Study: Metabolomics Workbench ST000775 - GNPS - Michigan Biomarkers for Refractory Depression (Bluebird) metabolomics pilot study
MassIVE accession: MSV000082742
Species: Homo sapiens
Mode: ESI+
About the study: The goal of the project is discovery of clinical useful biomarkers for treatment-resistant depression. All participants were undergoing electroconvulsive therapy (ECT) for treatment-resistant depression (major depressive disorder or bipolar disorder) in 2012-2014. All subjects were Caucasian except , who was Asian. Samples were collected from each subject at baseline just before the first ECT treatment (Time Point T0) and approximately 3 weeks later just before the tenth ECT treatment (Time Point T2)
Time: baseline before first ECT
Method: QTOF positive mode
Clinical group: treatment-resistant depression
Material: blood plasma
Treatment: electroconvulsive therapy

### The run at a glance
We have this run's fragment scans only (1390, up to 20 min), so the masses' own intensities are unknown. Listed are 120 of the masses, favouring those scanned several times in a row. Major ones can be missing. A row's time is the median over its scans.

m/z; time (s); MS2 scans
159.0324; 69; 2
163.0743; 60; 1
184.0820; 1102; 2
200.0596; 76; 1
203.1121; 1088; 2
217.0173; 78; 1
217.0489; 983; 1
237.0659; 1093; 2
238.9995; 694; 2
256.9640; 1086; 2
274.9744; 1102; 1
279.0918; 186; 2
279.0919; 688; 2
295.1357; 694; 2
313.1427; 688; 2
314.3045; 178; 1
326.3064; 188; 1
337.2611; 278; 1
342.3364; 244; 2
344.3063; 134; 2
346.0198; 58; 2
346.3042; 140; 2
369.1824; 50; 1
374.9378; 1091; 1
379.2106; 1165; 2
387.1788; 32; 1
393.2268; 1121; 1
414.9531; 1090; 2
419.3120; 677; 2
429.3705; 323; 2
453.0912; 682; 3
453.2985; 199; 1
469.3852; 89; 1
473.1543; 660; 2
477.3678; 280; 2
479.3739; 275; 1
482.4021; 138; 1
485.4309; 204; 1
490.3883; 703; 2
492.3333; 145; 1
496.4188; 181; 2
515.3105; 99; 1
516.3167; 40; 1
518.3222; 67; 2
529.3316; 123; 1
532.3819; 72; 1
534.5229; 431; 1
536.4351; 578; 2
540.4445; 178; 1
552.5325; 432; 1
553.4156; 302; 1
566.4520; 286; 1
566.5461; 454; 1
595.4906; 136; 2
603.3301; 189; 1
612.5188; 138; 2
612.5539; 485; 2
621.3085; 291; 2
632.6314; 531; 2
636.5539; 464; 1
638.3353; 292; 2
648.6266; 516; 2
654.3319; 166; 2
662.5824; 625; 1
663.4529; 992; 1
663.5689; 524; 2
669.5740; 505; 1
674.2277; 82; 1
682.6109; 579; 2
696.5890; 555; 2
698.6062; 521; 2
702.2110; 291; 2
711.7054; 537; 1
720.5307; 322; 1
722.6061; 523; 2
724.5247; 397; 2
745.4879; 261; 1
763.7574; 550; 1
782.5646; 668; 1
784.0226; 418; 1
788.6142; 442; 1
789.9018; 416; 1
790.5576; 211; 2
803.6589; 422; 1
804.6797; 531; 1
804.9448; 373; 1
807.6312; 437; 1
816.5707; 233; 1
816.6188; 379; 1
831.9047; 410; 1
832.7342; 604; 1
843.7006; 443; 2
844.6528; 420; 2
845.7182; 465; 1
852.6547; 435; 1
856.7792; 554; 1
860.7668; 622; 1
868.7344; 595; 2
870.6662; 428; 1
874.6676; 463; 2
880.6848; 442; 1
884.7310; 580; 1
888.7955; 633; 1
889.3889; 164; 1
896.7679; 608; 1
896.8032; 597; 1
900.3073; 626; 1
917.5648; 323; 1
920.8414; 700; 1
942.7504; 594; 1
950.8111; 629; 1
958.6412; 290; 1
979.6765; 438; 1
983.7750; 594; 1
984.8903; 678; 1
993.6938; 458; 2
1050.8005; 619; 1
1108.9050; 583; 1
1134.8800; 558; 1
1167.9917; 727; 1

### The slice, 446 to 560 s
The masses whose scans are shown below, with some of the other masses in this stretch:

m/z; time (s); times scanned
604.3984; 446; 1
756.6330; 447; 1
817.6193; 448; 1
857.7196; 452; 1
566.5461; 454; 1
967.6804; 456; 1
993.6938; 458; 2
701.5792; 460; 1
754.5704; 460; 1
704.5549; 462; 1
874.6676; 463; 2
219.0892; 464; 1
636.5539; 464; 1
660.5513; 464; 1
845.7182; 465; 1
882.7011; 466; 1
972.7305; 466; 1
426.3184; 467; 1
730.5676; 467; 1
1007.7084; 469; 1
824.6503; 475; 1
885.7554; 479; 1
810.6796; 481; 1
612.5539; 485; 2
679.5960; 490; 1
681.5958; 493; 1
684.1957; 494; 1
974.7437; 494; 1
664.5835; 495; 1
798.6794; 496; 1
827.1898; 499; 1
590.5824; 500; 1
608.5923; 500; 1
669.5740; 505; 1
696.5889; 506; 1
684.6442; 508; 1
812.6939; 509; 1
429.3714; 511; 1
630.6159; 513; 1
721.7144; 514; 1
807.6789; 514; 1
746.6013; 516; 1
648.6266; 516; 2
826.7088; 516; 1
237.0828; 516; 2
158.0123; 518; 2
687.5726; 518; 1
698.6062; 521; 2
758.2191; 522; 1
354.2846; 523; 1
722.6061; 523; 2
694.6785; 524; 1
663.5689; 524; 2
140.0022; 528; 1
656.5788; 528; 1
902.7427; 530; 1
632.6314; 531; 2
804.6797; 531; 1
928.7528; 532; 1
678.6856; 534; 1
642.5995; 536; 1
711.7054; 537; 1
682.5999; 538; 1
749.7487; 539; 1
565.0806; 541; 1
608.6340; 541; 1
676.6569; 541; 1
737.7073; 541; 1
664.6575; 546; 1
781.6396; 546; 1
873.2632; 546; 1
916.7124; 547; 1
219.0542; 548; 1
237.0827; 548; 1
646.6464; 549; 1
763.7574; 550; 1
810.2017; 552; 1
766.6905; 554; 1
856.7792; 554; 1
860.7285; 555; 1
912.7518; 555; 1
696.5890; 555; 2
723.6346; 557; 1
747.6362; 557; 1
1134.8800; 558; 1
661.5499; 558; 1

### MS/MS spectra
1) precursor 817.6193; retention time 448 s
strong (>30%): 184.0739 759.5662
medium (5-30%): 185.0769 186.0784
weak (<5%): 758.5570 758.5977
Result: Likely formula C48H85N2O6P ([M+H]+, ion C48H86N2O6P+).

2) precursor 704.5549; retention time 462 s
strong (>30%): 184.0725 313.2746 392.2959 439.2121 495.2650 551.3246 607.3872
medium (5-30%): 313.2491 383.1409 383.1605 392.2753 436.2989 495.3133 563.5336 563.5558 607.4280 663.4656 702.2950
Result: Ion formula C39H79NO7P+; adduct and structure open.

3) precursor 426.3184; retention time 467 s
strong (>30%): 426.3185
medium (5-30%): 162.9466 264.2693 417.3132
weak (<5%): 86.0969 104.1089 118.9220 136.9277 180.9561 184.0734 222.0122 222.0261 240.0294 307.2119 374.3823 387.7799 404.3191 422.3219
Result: Precursor loses C6H10O5 to 264.2693. Small ions: 86.0969 C5H12N+.

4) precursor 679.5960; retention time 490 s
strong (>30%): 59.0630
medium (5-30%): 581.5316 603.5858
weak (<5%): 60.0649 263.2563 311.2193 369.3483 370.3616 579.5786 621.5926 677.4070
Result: Ion formula C41H79N2O5+; adduct and structure open. This ion alone may not settle the call.

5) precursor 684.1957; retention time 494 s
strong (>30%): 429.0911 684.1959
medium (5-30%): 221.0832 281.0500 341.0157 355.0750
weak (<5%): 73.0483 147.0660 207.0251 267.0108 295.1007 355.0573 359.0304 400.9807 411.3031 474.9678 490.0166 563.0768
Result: Reads as siloxane background ion.

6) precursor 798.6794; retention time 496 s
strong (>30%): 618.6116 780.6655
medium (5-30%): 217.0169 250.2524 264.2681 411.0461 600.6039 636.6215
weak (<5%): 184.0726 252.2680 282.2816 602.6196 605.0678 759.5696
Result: Fragments: 264.2681 C18H34N+, 250.2524 C17H32N+. Ion formula C47H92NO8+; adduct and structure open.

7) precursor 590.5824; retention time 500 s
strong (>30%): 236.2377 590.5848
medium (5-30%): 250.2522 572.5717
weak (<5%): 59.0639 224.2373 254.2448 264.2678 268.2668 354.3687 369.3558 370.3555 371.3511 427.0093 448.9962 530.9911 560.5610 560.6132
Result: Tentative composition C39H76NO2+. This ion alone may not settle the call.

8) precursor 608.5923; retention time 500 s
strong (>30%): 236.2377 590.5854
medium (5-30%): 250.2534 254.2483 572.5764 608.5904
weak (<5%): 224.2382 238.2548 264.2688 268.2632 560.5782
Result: Tentatively the lipid Cer 39:1;O2 (C39H77NO3, [M+H]+).

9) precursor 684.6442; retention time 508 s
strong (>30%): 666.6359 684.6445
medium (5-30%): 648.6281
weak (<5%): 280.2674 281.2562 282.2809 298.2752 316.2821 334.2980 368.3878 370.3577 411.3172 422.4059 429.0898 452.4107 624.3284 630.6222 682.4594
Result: Precursor loses H2O to 666.6359, 2 H2O to 648.6281.

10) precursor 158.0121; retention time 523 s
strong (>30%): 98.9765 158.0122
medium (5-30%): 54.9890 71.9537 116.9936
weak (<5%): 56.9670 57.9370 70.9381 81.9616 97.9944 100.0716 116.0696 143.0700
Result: Reads as inorganic or metal-containing ion.

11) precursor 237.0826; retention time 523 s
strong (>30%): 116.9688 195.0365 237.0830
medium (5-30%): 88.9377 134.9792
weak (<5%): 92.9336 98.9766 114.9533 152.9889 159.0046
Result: Reads as inorganic or metal-containing ion.

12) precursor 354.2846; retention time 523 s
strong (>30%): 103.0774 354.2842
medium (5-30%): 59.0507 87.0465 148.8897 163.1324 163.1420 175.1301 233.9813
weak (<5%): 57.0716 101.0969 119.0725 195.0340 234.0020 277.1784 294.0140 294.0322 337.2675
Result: Small ions: 163.1324 C8H19O3+, 101.0969 C6H13O+.

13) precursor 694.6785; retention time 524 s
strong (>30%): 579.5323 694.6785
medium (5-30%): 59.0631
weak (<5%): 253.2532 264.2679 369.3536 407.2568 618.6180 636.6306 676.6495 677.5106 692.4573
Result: Reads as inorganic or metal-containing ion.

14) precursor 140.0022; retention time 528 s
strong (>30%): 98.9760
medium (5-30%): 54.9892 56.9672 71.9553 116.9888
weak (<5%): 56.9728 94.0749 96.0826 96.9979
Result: Reads as inorganic or metal-containing ion.

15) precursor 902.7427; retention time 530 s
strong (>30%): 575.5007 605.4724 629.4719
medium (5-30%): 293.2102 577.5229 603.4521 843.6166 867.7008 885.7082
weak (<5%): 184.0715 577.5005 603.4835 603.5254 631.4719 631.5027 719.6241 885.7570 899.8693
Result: Ion formula C55H100NO8+; adduct and structure open.

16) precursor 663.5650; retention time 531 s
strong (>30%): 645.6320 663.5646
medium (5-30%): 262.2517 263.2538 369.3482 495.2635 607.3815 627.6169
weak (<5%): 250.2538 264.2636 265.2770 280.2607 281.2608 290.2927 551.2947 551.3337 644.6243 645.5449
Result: Tentative composition C45H75O3+. This spectrum alone may not be enough to confirm it. Some main peaks are unassigned, so the spectrum may be mixed.

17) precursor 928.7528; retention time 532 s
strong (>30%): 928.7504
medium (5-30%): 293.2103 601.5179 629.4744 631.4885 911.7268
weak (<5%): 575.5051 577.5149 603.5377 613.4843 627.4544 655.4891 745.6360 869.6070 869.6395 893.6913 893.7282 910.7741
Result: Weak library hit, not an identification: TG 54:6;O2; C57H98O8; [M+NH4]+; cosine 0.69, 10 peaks.

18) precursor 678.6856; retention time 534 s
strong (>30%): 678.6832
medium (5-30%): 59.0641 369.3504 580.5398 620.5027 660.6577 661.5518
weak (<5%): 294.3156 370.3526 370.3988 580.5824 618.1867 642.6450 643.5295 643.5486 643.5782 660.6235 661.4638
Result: Reads as inorganic or metal-containing ion. A better scan would help confirm this.

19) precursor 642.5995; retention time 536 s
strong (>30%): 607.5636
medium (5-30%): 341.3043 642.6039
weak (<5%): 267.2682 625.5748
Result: Tentative composition C39H80NO5+.

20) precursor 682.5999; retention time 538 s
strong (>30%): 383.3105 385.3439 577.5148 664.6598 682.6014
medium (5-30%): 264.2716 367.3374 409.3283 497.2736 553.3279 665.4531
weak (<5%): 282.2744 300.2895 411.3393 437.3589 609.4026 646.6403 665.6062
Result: Tentative composition C41H80NO6+. A better scan would help confirm this.

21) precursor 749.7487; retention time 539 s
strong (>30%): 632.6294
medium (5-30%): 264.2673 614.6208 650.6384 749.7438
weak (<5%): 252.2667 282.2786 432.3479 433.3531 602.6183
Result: Ranked ion formulas (unconfirmed): C53H97O+ 0.39.

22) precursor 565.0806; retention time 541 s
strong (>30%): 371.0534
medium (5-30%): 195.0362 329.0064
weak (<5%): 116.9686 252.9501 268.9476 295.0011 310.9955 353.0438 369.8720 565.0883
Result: Ranked ion formulas (unconfirmed): C16H27N2O16P2+ 0.18.

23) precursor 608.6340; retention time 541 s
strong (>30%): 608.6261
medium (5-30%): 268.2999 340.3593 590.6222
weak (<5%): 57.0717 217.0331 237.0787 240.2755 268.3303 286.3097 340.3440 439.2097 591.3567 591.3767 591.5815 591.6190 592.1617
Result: Ranked ion formulas (unconfirmed): C40H82NO2+ 0.92. The first would be C40H81NO2 as [M+H]+. Under C40H82NO2+: assigned ions: 590.6222 C40H80NO+, 340.3593 C22H46NO+, 268.2999 C18H38N+.

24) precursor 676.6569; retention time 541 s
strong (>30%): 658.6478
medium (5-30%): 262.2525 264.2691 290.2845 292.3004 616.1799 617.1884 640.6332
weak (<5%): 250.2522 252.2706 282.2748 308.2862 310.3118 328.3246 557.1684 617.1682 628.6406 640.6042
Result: Peaks explained: 658.6478 C44H84NO2+, 292.3004 C20H38N+, 290.2845 C20H36N+, 264.2691 C18H34N+. Tentatively the lipid Cer 44:2;O2 (C44H85NO3, [M+H]+).

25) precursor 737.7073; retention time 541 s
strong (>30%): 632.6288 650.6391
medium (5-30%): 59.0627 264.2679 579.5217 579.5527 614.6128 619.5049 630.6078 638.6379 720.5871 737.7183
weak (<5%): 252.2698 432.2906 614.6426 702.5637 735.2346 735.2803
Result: Ranked ion formulas (unconfirmed): C46H93N2O4+ 0.12.

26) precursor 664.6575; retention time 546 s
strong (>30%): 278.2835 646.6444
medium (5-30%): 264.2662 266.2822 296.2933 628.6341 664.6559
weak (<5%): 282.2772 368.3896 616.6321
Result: Tentative composition C43H86NO3+. This ion alone may not settle the call.

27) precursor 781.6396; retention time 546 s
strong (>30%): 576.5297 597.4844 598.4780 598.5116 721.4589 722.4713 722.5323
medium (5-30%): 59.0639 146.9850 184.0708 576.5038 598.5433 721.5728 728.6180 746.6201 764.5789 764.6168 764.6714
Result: Precursor loses NH3 to 764.6168.

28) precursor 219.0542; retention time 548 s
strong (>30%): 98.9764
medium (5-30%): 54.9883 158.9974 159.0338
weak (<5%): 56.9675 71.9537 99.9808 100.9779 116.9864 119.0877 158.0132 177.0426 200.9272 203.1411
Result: Reads as metal adduct ion.

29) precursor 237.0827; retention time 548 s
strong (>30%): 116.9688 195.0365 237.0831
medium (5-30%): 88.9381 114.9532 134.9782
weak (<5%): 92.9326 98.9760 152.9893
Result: Reads as inorganic or metal-containing ion.

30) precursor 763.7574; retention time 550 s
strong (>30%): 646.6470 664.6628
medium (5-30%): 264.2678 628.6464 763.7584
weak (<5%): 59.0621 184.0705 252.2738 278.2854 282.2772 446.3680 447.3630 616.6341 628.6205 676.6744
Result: Likely formula C49H95NO3 ([M+NH4]+, ion C49H99N2O3+).

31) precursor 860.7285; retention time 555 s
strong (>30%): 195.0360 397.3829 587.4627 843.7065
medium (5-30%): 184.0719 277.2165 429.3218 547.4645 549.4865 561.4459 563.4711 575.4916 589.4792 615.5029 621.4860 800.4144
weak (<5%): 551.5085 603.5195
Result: Peaks explained: 843.7065 C53H95O7+, 615.5029 C39H67O5+, 549.4865 C35H65O4+, 397.3829 C29H49+. Tentative composition C53H98NO7+.

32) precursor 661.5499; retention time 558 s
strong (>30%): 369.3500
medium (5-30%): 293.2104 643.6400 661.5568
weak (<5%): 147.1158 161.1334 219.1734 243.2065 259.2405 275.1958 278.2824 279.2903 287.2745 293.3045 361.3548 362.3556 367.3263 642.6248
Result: Ranked ion formulas (unconfirmed): C40H73N2O5+ 0.19.

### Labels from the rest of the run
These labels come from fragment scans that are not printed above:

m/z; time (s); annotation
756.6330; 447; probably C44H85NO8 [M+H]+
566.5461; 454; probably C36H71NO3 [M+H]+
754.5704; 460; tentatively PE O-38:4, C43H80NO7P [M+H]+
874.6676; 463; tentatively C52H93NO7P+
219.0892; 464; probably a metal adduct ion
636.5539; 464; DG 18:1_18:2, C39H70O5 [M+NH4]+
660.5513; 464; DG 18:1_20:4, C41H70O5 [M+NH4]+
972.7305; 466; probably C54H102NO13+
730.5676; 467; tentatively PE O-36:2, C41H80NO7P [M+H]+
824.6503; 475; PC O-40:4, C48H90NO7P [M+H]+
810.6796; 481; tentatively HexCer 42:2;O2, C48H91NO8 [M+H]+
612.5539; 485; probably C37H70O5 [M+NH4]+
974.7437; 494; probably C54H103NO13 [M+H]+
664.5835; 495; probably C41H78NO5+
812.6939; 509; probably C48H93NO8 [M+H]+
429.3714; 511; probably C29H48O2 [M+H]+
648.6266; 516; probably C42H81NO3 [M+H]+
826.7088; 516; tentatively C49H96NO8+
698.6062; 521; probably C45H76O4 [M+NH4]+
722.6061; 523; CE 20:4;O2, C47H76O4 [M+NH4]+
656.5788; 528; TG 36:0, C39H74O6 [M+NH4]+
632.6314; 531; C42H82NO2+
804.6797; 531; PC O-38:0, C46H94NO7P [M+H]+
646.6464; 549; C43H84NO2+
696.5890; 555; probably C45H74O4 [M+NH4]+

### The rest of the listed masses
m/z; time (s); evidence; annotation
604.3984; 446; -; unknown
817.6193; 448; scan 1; probably C48H85N2O6P [M+H]+
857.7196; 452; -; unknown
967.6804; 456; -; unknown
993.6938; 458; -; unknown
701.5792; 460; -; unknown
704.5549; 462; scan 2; probably C39H79NO7P+
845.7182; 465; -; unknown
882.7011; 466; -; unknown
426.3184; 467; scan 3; unknown
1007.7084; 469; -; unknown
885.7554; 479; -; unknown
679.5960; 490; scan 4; probably C41H79N2O5+
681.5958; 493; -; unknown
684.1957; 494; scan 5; probably a siloxane background ion
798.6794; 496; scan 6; probably C47H92NO8+
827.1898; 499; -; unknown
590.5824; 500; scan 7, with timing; probably [M+H-H2O]+ of the molecule that gives 608.5923 (tentatively Cer 39:1;O2)
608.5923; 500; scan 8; tentatively Cer 39:1;O2, C39H77NO3 [M+H]+
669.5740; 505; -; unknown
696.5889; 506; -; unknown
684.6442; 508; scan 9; unknown
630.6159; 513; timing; probably [M+H-H2O]+ of the molecule that gives 648.6266 (C42H81NO3)
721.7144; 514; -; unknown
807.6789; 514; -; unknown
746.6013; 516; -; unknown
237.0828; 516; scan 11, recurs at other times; probably an inorganic or metal-containing ion (perhaps background, or a peak's tail)
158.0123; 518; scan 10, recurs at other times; probably an inorganic or metal-containing ion (perhaps background, or a peak's tail)
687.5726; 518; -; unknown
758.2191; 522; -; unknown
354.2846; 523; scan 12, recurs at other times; unknown (perhaps background, or a peak's tail)
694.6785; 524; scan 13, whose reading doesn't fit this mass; unknown
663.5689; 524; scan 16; tentatively C45H75O3+ (the spectrum may be mixed)
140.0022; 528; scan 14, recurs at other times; probably an inorganic or metal-containing ion (perhaps background, or a peak's tail)
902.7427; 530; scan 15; probably C55H100NO8+
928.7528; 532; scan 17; unknown
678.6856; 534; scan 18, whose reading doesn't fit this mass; unknown
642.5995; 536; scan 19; tentatively C39H80NO5+
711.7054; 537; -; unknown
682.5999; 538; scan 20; tentatively C41H80NO6+
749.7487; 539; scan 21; unknown
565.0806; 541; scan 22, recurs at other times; unknown (perhaps background, or a peak's tail)
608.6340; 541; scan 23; unknown
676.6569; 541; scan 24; tentatively Cer 44:2;O2, C44H85NO3 [M+H]+
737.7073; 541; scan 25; unknown
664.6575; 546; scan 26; tentatively C43H86NO3+
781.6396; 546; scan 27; unknown
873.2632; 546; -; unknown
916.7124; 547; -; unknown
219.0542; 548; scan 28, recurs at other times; probably a metal adduct ion (perhaps background, or a peak's tail)
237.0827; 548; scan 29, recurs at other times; probably an inorganic or metal-containing ion (perhaps background, or a peak's tail)
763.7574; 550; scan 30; probably C49H95NO3 [M+NH4]+
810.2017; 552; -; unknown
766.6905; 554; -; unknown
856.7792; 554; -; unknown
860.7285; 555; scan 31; tentatively C53H98NO7+
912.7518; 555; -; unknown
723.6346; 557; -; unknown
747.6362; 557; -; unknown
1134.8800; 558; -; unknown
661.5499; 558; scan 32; unknown

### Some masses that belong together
- At 500 s, 2 masses probably come from one molecule, tentatively Cer 39:1;O2 (C39H77NO3): 608.5923 [M+H]+ and 590.5824 [M+H-H2O]+.
- At 516 s, 2 masses probably come from one molecule, C42H81NO3: 648.6266 [M+H]+ and 630.6159 [M+H-H2O]+.